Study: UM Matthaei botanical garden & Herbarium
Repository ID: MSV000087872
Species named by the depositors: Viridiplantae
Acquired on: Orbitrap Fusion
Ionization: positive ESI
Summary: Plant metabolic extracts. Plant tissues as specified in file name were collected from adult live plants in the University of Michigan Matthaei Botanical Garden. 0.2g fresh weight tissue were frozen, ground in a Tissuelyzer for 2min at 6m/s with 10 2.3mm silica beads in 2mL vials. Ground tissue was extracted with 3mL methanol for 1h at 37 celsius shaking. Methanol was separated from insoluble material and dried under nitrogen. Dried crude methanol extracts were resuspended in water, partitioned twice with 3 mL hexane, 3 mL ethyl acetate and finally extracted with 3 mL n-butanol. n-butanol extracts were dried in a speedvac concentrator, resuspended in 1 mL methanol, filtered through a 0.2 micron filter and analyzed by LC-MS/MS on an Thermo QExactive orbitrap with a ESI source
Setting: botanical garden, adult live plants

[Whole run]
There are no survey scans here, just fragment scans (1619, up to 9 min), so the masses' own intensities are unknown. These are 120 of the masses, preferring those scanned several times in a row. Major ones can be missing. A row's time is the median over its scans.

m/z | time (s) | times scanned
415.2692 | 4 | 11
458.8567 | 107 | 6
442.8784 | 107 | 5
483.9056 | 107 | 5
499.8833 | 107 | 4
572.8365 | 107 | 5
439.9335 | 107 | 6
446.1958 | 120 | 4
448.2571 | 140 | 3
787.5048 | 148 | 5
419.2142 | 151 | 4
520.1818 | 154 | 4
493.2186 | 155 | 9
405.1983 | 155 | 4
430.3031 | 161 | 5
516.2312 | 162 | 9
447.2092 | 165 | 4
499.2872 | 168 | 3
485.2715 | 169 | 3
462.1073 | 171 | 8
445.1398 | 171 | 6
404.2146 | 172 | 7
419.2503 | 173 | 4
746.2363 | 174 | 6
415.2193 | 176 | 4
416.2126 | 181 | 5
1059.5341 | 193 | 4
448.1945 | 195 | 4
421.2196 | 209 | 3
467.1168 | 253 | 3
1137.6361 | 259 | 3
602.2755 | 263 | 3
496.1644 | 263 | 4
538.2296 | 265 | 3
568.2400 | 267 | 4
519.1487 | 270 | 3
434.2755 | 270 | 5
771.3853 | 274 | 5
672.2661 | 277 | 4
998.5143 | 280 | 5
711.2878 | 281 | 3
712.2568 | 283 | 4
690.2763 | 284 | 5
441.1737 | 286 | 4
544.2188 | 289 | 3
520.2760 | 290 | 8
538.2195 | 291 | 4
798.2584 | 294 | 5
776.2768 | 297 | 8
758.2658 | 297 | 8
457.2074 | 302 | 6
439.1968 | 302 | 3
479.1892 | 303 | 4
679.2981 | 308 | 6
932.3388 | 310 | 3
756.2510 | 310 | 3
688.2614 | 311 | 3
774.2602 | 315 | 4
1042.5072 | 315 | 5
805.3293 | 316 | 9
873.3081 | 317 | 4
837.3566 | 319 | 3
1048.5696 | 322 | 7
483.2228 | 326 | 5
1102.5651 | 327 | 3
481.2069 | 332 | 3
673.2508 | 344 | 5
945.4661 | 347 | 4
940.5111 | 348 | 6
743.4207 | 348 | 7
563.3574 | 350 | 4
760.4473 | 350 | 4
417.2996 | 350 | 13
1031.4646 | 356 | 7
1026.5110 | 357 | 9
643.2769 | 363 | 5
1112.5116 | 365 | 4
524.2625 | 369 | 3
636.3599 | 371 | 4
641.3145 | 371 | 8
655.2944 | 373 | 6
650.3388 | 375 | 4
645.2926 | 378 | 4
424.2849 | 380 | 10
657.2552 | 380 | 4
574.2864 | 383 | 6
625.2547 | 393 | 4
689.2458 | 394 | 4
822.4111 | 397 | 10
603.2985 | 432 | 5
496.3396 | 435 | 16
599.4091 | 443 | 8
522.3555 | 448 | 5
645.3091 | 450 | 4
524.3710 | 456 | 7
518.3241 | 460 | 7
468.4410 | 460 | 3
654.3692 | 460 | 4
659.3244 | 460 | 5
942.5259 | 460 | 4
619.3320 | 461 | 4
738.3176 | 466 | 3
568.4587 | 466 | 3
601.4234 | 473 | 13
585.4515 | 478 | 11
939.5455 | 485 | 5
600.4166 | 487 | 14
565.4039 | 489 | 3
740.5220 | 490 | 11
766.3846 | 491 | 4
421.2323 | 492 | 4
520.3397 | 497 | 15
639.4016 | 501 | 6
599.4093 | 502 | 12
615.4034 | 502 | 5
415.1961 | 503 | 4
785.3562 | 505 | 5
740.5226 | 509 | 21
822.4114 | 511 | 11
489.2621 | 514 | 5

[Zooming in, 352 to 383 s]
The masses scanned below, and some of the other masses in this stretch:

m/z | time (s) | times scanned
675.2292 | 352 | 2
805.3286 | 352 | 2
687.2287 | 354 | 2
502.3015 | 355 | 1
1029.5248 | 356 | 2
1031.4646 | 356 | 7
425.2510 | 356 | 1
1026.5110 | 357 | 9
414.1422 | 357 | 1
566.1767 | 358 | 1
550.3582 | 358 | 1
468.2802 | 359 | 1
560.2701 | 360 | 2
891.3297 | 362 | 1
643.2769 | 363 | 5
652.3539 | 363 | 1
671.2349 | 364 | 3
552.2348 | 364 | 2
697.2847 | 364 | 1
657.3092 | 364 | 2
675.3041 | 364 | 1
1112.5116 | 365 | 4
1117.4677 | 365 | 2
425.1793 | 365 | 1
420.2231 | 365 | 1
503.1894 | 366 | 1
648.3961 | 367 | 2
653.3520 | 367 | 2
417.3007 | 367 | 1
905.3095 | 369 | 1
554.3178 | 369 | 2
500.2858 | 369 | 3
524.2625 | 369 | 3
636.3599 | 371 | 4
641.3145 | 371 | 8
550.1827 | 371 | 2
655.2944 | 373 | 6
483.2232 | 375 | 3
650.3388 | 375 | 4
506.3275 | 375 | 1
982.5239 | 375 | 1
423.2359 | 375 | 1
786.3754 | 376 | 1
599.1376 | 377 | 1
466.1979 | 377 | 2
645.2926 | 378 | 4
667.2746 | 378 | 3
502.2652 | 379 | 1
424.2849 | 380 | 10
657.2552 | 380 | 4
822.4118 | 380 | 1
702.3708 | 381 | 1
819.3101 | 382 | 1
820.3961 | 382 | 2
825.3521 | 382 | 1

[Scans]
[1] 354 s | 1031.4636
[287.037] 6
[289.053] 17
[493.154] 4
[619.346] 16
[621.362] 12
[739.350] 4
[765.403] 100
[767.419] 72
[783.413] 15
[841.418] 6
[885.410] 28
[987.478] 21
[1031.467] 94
[M+Na]+ of C47H76O23; probably Nicotianoside IV, C=CC(C)(CCC=C(C)CCC=C(C)CCC=C(C)COC1OC(CO)C(OC2OC(C)C(O)C(O)C2O)C(O)C1O)OC1OC(COC(=O)CC(=O)O)C(OC2OC(C)C(O)C(O)C2O)C(O)C1O or a near isomer.
Fragment ions:
  287.037 C9H12NaO9+
  289.053 C9H14NaO9+
  619.346 C32H52NaO10+
  739.350 C35H56NaO15+
  765.403 C38H62NaO14+
  767.419 C38H64NaO14+
  783.413 C38H64NaO15+
  841.418 C40H66NaO17+
  885.410 C41H66NaO19+
  987.478 C46H76NaO21+ (CO2 lost)
  1031.467 C47H76NaO23+ precursor

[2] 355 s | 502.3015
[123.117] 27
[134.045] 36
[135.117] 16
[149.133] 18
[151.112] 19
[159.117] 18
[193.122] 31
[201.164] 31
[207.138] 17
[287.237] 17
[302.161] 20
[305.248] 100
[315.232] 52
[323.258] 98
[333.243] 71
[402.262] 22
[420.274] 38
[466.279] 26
C25H44NO9+; most likely C25H43NO9 as [M+H]+. No structure assigned.
Fragment ions:
  123.117 C9H15+
  134.045 C4H8NO4+
  135.117 C10H15+
  149.133 C11H17+
  151.112 C10H15O+
  159.117 C12H15+
  193.122 C12H17O2+
  201.164 C15H21+
  207.138 C13H19O2+
  287.237 C20H31O+
  302.161 C14H24NO6+
  305.248 C20H33O2+
  323.258 C20H35O3+
  333.243 C21H33O3+
  420.274 C24H38NO5+

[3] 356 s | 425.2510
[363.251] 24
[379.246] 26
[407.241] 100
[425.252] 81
Tentative composition C21H38NaO7+.
Fragment ions:
  363.251 C20H36NaO4+ (CH2O3 lost)
  379.246 C20H36NaO5+ (CH2O2 lost)
  407.241 C21H36NaO6+ (H2O lost)
  425.252 C21H38NaO7+ precursor

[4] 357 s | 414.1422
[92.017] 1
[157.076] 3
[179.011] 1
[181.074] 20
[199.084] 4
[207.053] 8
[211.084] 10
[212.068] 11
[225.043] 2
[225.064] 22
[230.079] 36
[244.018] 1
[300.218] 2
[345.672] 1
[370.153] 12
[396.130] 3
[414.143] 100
C22H21N3NaO4+; most likely C22H21N3O4 as [M+Na]+. No structure assigned.
Fragment ions:
  157.076 C10H9N2+
  181.074 C10H10N2Na+
  199.084 C10H12N2NaO+
  207.053 C11H8N2NaO+
  211.084 C11H12N2NaO+
  212.068 C11H11NNaO2+
  225.064 C11H10N2NaO2+
  230.079 C11H13NNaO3+
  370.153 C21H21N3NaO2+ (CO2 lost)
  414.143 C22H21N3NaO4+ precursor
Ranked candidates for C22H21N3O4 [M+Na]+:
  CC(=O)NC(Cc1ccccc1)C(=O)NC(=Cc1c[nH]c2ccccc12)C(=O)O (in silico) (10%)
  other (90%)

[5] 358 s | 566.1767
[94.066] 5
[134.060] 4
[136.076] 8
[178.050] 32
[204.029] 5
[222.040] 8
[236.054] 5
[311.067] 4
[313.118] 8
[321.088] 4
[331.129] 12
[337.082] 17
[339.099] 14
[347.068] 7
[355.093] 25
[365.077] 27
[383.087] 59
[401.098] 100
Low-mass fragments fit 136.076 C8H10NO+, 94.066 C6H8N+. Tentative formulas, best first: C28H28N3O10+ 0.16. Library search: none.

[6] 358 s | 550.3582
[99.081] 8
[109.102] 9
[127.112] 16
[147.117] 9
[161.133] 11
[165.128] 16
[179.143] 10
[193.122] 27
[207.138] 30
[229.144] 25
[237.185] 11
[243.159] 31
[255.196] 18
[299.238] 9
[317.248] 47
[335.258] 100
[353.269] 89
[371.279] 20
C27H52NO10+; most likely C27H48O10 as [M+NH4]+. No structure assigned.
Fragment ions:
  99.081 C6H11O+
  109.102 C8H13+
  127.112 C8H15O+
  147.117 C11H15+
  161.133 C12H17+
  165.128 C11H17O+
  179.143 C12H19O+
  193.122 C12H17O2+
  207.138 C13H19O2+
  229.144 C12H21O4+
  237.185 C15H25O2+
  243.159 C13H23O4+
  255.196 C15H27O3+
  299.238 C21H31O+
  353.269 C21H37O4+
  371.279 C21H39O5+

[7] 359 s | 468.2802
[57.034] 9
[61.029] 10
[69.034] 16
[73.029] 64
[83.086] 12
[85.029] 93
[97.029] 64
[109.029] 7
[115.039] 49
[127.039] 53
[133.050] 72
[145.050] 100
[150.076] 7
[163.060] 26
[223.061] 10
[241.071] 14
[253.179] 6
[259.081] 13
C21H42NO10+; most likely C21H38O10 as [M+NH4]+. No structure assigned.
Fragment ions:
  57.034 C3H5O+
  61.029 C2H5O2+
  69.034 C4H5O+
  73.029 C3H5O2+
  83.086 C6H11+
  85.029 C4H5O2+
  97.029 C5H5O2+
  109.029 C6H5O2+
  115.039 C5H7O3+
  127.039 C6H7O3+
  133.050 C5H9O4+
  145.050 C6H9O4+
  150.076 C5H12NO4+
  163.060 C6H11O5+
  223.061 C11H11O5+
  241.071 C11H13O6+
  253.179 C15H25O3+

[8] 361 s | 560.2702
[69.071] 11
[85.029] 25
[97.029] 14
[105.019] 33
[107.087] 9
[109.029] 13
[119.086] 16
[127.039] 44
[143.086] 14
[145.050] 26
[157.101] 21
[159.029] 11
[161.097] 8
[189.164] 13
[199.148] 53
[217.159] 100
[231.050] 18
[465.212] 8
C26H42NO12+; most likely C26H38O12 as [M+NH4]+. No structure assigned.
Fragment ions:
  69.071 C5H9+
  85.029 C4H5O2+
  97.029 C5H5O2+
  105.019 C3H5O4+
  107.087 C8H11+
  109.029 C6H5O2+
  119.086 C9H11+
  127.039 C6H7O3+
  143.086 C11H11+
  145.050 C6H9O4+
  157.101 C12H13+
  159.029 C6H7O5+
  161.097 C11H13O+
  189.164 C14H21+
  199.148 C15H19+
  217.159 C15H21O+
  231.050 C9H11O7+
  465.212 C24H33O9+

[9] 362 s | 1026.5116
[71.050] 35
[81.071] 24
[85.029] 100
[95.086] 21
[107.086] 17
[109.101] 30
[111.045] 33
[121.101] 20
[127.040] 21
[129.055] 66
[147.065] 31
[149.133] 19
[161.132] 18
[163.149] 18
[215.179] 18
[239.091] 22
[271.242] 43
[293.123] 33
Elutes with scan 1, and together they fit one molecule, C47H76O23, as [M+Na]+ there and [M+NH4]+ here. So this ion is probably C47H80NO23+.
Fragment ions:
  71.050 C4H7O+
  81.071 C6H9+
  85.029 C4H5O2+
  95.086 C7H11+
  107.086 C8H11+
  109.101 C8H13+
  111.045 C6H7O2+
  121.101 C9H13+
  127.040 C6H7O3+
  129.055 C6H9O3+
  147.065 C6H11O4+
  149.133 C11H17+
  161.132 C12H17+
  163.149 C12H19+
  215.179 C16H23+
  239.091 C12H15O5+
  271.242 C20H31+
  293.123 C12H21O8+

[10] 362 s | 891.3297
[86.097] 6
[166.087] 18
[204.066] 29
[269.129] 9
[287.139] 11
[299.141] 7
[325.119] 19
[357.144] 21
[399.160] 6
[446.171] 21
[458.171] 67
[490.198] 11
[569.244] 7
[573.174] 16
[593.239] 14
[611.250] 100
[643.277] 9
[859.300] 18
Formula C44H50N4O16, ion [M+H]+. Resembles Ep-PxB-4 (C=CC1=C(C)C(=Cc2[nH]c(C3c4[nH]c(Cc5[nH]c(C=O)c(C)c5CCOC5OC(COC(=O)CC(=O)O)C(O)C(O)C5O)c(C)c4C(=O)C3C(=O)OC)c(CCC(=O)O)c2C)NC1=O) but not peak for peak; possibly an isomer.
Fragment ions:
  166.087 C9H12NO2+
  204.066 C11H10NO3+
  269.129 C16H17N2O2+
  287.139 C16H19N2O3+
  325.119 C18H17N2O4+
  357.144 C19H21N2O5+
  446.171 C25H24N3O5+
  458.171 C26H24N3O5+
  490.198 C27H28N3O6+
  573.174 C27H29N2O12+

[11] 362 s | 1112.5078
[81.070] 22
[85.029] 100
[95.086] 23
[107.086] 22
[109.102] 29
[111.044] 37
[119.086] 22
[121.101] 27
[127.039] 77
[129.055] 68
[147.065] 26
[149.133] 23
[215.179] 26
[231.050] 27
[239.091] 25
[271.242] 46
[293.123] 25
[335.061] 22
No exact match. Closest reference: Nicotianoside IV, C=CC(C)(CCC=C(C)CCC=C(C)CCC=C(C)COC1C(C)OC(OC2C(CO)OC(O)C(O)C2O)C(O)C1O)OC1C(C)OC(OC2C(CO)OC(O)C(OC(=O)CC(=O)O)C2O)C(O)C1O ([M+NH4]+ 1026.5116), shifted by +86.0004 (+C3H2O3). Likely C50H78O26, observed as [M+NH4]+. Treat the relationship as a lead only.
Fragment ions:
  85.029 C4H5O2+
  95.086 C7H11+
  107.086 C8H11+
  109.102 C8H13+
  111.044 C6H7O2+
  119.086 C9H11+
  121.101 C9H13+
  127.039 C6H7O3+
  129.055 C6H9O3+
  147.065 C6H11O4+
  149.133 C11H17+
  215.179 C16H23+
  231.050 C9H11O7+
  239.091 C12H15O5+
  271.242 C20H31+
  293.123 C12H21O8+
  335.061 C12H15O11+

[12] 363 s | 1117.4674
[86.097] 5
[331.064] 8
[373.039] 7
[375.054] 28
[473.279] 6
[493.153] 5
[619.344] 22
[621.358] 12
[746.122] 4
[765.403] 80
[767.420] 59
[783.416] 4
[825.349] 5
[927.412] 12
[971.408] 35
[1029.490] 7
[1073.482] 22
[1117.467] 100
Appears at about the same time as scan 11, and together they fit one molecule, C50H78O26, as [M+NH4]+ there and [M+Na]+ here. Without that clue: Neutral losses: CO2 to 1073.482, C6H10O4 to 971.408. Low-mass fragments fit 86.097 C5H12N+. Formula: undetermined. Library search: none.

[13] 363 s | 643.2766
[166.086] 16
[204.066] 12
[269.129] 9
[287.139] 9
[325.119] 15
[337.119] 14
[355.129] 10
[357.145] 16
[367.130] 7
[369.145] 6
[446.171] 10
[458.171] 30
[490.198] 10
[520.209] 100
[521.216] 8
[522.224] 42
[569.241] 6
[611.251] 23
C35H39N4O8+; most likely C35H38N4O8 as [M+H]+. No structure assigned. Likely class: Tetrapyrroles and derivatives.
Fragment ions:
  166.086 C9H12NO2+
  204.066 C11H10NO3+
  269.129 C16H17N2O2+
  287.139 C16H19N2O3+
  325.119 C18H17N2O4+
  337.119 C19H17N2O4+
  355.129 C19H19N2O5+
  357.145 C19H21N2O5+
  367.130 C20H19N2O5+
  369.145 C20H21N2O5+
  446.171 C25H24N3O5+
  458.171 C26H24N3O5+
  490.198 C27H28N3O6+
  520.209 C28H30N3O7+
  522.224 C28H32N3O7+
  569.241 C32H33N4O6+ (C3H6O2 lost)
  611.251 C34H35N4O7+ (CH4O lost)
Ranked candidates for C35H38N4O8 [M+H]+:
  Ep-PxB-6, C=CC1=C(C)C(=Cc2[nH]c(C3c4[nH]c(Cc5[nH]c(C=O)c(C)c5CCO)c(C)c4C(=O)C3C(=O)OC)c(CCC(=O)O)c2C)NC1=O (20%)
  other (80%)

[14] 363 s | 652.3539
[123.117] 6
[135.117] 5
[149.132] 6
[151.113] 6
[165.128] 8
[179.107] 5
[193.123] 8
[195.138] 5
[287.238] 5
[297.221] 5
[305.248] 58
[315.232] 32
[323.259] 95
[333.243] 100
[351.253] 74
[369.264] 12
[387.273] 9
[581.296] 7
Tentative formulas, best first: C30H54NO14+ 0.72. Under C30H54NO14+: fragment formulas: 581.296 C30H45O11+, 387.273 C21H39O6+, 369.264 C21H37O5+, 351.253 C21H35O4+, 333.243 C21H33O3+, 323.259 C20H35O3+, 315.232 C21H31O2+, 305.248 C20H33O2+, 297.221 C21H29O+, 287.238 C20H31O+, 195.138 C12H19O2+, 193.123 C12H17O2+, 179.107 C11H15O2+, 165.128 C11H17O+, 151.113 C10H15O+, 149.132 C11H17+, 135.117 C10H15+, 123.117 C9H15+. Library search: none.

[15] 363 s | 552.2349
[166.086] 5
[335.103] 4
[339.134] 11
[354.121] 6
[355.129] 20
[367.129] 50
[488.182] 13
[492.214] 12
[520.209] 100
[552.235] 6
C29H34N3O8+; most likely C29H33N3O8 as [M+H]+. No structure assigned.
Fragment ions:
  166.086 C9H12NO2+
  335.103 C19H15N2O4+
  339.134 C19H19N2O4+
  355.129 C19H19N2O5+
  367.129 C20H19N2O5+
  488.182 C27H26N3O6+
  492.214 C27H30N3O6+ (C2H4O2 lost)
  520.209 C28H30N3O7+ (CH4O lost)
  552.235 C29H34N3O8+ precursor

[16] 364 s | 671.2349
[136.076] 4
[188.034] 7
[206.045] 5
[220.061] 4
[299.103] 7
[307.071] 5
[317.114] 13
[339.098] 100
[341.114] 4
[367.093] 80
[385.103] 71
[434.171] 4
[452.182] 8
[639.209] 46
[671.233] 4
Tentative composition C35H35N4O10+.
Fragment ions:
  136.076 C8H10NO+
  188.034 C10H6NO3+
  206.045 C10H8NO4+
  299.103 C16H15N2O4+
  307.071 C17H11N2O4+
  317.114 C16H17N2O5+
  339.098 C18H15N2O5+
  367.093 C19H15N2O6+
  385.103 C19H17N2O7+
  434.171 C24H24N3O5+
  452.182 C24H26N3O6+
  639.209 C34H31N4O9+ (CH4O lost)
  671.233 C35H35N4O10+ precursor

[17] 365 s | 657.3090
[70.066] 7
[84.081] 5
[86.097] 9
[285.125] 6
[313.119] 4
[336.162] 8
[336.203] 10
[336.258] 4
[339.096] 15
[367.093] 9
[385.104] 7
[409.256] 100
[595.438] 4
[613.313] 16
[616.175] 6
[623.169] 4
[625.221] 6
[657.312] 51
Tentative composition C32H49O14+. A better scan would help confirm this.

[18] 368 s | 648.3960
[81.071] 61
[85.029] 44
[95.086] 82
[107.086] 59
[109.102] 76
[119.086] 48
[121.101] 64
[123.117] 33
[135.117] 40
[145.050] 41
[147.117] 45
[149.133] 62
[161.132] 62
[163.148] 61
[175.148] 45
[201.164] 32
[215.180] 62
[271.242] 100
[M+NH4]+ of C32H54O12; a weak lead is Lyciumoside I, C=CC(C)(CCC=C(C)CCC=C(C)CCC=C(C)COC1OC(CO)C(O)C(O)C1O)OC1OC(CO)C(O)C(O)C1O or something close to it.
Fragment ions:
  81.071 C6H9+
  85.029 C4H5O2+
  95.086 C7H11+
  107.086 C8H11+
  109.102 C8H13+
  119.086 C9H11+
  121.101 C9H13+
  123.117 C9H15+
  135.117 C10H15+
  145.050 C6H9O4+
  147.117 C11H15+
  149.133 C11H17+
  161.132 C12H17+
  163.148 C12H19+
  175.148 C13H19+
  201.164 C15H21+
  215.180 C16H23+
  271.242 C20H31+

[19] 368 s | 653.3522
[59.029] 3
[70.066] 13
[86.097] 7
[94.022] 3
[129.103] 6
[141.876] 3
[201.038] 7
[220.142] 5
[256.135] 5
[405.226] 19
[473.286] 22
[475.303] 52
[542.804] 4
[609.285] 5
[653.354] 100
Comes out with scan 18, and together they fit one molecule, C32H54O12, as [M+NH4]+ there and [M+Na]+ here. From this scan alone: Low-mass fragments fit 129.103 C6H13N2O+, 86.097 C5H12N+, 70.066 C4H8N+. Formula: undetermined. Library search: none.

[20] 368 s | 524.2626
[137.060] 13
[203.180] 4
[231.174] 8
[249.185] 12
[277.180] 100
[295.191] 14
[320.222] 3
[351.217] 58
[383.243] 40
Neutral losses: C2H8NO4P to 383.243. Tentative formulas, best first: C23H43NO10P+ 0.39. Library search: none.

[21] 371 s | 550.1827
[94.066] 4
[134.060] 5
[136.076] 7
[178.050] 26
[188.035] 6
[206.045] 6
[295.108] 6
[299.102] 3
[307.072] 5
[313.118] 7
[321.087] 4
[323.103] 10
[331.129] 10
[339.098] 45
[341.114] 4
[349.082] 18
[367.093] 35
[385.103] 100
C28H28N3O9+; most likely C28H27N3O9 as [M+H]+. No structure assigned.
Fragment ions:
  134.060 C8H8NO+
  136.076 C8H10NO+
  178.050 C9H8NO3+
  188.035 C10H6NO3+
  206.045 C10H8NO4+
  295.108 C17H15N2O3+
  307.072 C17H11N2O4+
  313.118 C17H17N2O4+
  323.103 C18H15N2O4+
  331.129 C17H19N2O5+
  339.098 C18H15N2O5+
  349.082 C19H13N2O5+
  367.093 C19H15N2O6+
  385.103 C19H17N2O7+

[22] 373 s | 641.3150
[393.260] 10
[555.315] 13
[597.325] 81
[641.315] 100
C30H50NaO13+; most likely C30H50O13 as [M+Na]+. No structure assigned.
Fragment ions:
  555.315 C27H48NaO10+ (C3H2O3 lost)
  597.325 C29H50NaO11+ (CO2 lost)
  641.315 C30H50NaO13+ precursor

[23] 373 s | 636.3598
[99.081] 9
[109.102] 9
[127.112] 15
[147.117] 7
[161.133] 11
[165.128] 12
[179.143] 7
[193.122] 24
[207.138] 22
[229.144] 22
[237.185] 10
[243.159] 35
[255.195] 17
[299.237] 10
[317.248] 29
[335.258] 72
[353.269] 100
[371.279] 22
Comes out with scan 22, and together they fit one molecule, C30H50O13, as [M+Na]+ there and [M+NH4]+ here. That would make the ion C30H54NO13+.
Fragment ions:
  99.081 C6H11O+
  109.102 C8H13+
  127.112 C8H15O+
  147.117 C11H15+
  161.133 C12H17+
  165.128 C11H17O+
  179.143 C12H19O+
  193.122 C12H17O2+
  207.138 C13H19O2+
  229.144 C12H21O4+
  237.185 C15H25O2+
  243.159 C13H23O4+
  255.195 C15H27O3+
  299.237 C21H31O+
  317.248 C21H33O2+
  335.258 C21H35O3+
  353.269 C21H37O4+
  371.279 C21H39O5+

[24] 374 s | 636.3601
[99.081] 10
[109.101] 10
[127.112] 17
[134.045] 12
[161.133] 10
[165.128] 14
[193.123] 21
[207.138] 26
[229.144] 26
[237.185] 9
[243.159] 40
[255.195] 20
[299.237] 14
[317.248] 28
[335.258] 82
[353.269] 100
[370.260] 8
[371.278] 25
Appears at about the same time as scan 22, and together they fit one molecule, C30H50O13, as [M+Na]+ there and [M+NH4]+ here. So this ion is probably C30H54NO13+.
Fragment ions:
  99.081 C6H11O+
  109.101 C8H13+
  127.112 C8H15O+
  161.133 C12H17+
  165.128 C11H17O+
  193.123 C12H17O2+
  207.138 C13H19O2+
  229.144 C12H21O4+
  237.185 C15H25O2+
  243.159 C13H23O4+
  255.195 C15H27O3+
  299.237 C21H31O+
  317.248 C21H33O2+
  335.258 C21H35O3+
  353.269 C21H37O4+
  370.260 C20H36NO5+
  371.278 C21H39O5+

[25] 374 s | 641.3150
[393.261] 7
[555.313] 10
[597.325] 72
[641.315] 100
C30H50NaO13+; most likely C30H50O13 as [M+Na]+. No structure assigned.
Fragment ions:
  393.261 C21H38NaO5+
  555.313 C27H48NaO10+ (C3H2O3 lost)
  597.325 C29H50NaO11+ (CO2 lost)
  641.315 C30H50NaO13+ precursor

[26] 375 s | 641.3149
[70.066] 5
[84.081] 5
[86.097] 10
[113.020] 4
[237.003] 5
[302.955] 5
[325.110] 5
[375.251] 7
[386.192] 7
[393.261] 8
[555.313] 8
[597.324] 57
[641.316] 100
Neutral losses: CO2 to 597.324. Low-mass fragments fit 86.097 C5H12N+, 84.081 C5H10N+. Formula: undetermined. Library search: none.

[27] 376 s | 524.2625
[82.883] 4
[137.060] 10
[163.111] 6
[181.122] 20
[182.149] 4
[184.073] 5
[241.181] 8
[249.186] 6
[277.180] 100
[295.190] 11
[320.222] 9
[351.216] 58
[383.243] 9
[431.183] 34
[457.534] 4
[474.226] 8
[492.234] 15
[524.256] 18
Tentative formulas, best first: C23H43NO10P+ 0.45; C28H39NNaO7+ 0.10. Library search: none.

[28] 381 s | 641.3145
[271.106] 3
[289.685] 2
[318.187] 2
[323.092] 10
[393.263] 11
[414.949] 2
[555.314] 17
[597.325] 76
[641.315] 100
C30H50NaO13+; most likely C30H50O13 as [M+Na]+. No structure assigned.
Fragment ions:
  323.092 C19H15O5+
  555.314 C27H48NaO10+ (C3H2O3 lost)
  597.325 C29H50NaO11+ (CO2 lost)
  641.315 C30H50NaO13+ precursor

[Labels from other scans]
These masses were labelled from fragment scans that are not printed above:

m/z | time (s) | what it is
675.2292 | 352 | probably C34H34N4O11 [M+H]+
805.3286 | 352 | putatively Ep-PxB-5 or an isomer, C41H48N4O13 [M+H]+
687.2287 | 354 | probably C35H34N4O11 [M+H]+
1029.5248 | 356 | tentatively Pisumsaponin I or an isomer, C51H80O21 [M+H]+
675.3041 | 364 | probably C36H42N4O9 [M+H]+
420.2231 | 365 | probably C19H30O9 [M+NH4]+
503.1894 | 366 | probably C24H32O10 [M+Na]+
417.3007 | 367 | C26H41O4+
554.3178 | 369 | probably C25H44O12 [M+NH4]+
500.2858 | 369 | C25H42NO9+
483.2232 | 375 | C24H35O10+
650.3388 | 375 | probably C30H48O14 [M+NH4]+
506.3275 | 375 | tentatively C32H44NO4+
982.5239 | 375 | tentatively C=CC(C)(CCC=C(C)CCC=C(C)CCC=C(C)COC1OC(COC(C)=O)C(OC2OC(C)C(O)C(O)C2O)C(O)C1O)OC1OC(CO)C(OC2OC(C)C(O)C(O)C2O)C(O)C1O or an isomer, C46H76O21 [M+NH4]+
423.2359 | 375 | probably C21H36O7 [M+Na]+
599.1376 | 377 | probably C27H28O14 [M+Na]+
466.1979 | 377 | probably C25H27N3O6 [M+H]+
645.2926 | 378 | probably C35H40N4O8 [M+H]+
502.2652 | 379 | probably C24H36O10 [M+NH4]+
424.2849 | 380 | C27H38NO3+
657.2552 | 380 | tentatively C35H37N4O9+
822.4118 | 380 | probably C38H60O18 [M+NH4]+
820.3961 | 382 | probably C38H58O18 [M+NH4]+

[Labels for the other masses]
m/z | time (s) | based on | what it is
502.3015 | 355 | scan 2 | probably C25H43NO9 [M+H]+
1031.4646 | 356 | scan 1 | likely Nicotianoside IV or an isomer, C47H76O23 [M+Na]+
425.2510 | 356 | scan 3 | tentatively C21H38NaO7+
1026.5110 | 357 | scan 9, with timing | probably [M+NH4]+ of the molecule that gives 1031.4646 (likely Nicotianoside IV or an isomer)
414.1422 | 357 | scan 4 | probably C22H21N3O4 [M+Na]+
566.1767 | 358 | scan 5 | not assigned
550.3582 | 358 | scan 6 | probably C27H48O10 [M+NH4]+
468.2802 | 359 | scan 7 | probably C21H38O10 [M+NH4]+
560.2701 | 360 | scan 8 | probably C26H38O12 [M+NH4]+
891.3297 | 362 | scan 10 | tentatively Ep-PxB-4 or an isomer, C44H50N4O16 [M+H]+
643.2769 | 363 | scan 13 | probably C35H38N4O8 [M+H]+
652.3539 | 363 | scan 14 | not assigned
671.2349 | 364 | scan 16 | tentatively C35H35N4O10+
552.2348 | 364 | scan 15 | probably C29H33N3O8 [M+H]+
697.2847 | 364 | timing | probably [M+Na]+ of the molecule that gives 675.3041 (C36H42N4O9)
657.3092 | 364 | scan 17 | tentatively C32H49O14+
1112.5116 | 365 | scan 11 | probably C50H78O26 [M+NH4]+
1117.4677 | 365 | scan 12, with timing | probably [M+Na]+ of the molecule that gives 1112.5116 (C50H78O26)
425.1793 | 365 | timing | probably [M+Na]+ of the molecule that gives 420.2231 (C19H30O9)
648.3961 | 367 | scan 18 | tentatively Lyciumoside I or an isomer, C32H54O12 [M+NH4]+
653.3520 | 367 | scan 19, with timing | probably [M+Na]+ of the molecule that gives 648.3961 (tentatively Lyciumoside I or an isomer)
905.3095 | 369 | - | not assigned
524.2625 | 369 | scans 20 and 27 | not assigned
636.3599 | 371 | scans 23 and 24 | probably C30H50O13 [M+NH4]+
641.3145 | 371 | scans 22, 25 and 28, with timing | probably [M+Na]+ of the molecule that gives 636.3599 (C30H50O13)
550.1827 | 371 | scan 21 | probably C28H27N3O9 [M+H]+
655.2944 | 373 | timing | probably [M+Na]+ of the molecule that gives 650.3388 (C30H48O14)
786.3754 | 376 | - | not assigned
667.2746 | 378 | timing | probably [M+Na]+ of the molecule that gives 645.2926 (C35H40N4O8)
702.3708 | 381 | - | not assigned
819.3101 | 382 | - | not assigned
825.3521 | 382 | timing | probably [M+Na]+ of the molecule that gives 820.3961 (C38H58O18)

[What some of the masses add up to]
- At 356 s, 2 masses probably come from one molecule, likely Nicotianoside IV or an isomer (C47H76O23): 1031.4646 [M+Na]+ and 1026.5110 [M+NH4]+.
- At 364 s, 2 masses probably come from one molecule, C36H42N4O9: 675.3041 [M+H]+ and 697.2847 [M+Na]+.
- At 365 s, 2 masses probably come from one molecule, C50H78O26: 1112.5116 [M+NH4]+ and 1117.4677 [M+Na]+.
- At 365 s, 2 masses probably come from one molecule, C19H30O9: 420.2231 [M+NH4]+ and 425.1793 [M+Na]+.
- At 367 s, 2 masses probably come from one molecule, tentatively Lyciumoside I or an isomer (C32H54O12): 648.3961 [M+NH4]+ and 653.3520 [M+Na]+.
- At 371 s, 2 masses probably come from one molecule, C30H50O13: 636.3599 [M+NH4]+ and 641.3145 [M+Na]+.
- At 375 s, 2 masses probably come from one molecule, C30H48O14: 650.3388 [M+NH4]+ and 655.2944 [M+Na]+.
- At 378 s, 2 masses probably come from one molecule, C35H40N4O8: 645.2926 [M+H]+ and 667.2746 [M+Na]+.
- At 382 s, 2 masses probably come from one molecule, C38H58O18: 820.3961 [M+NH4]+ and 825.3521 [M+Na]+.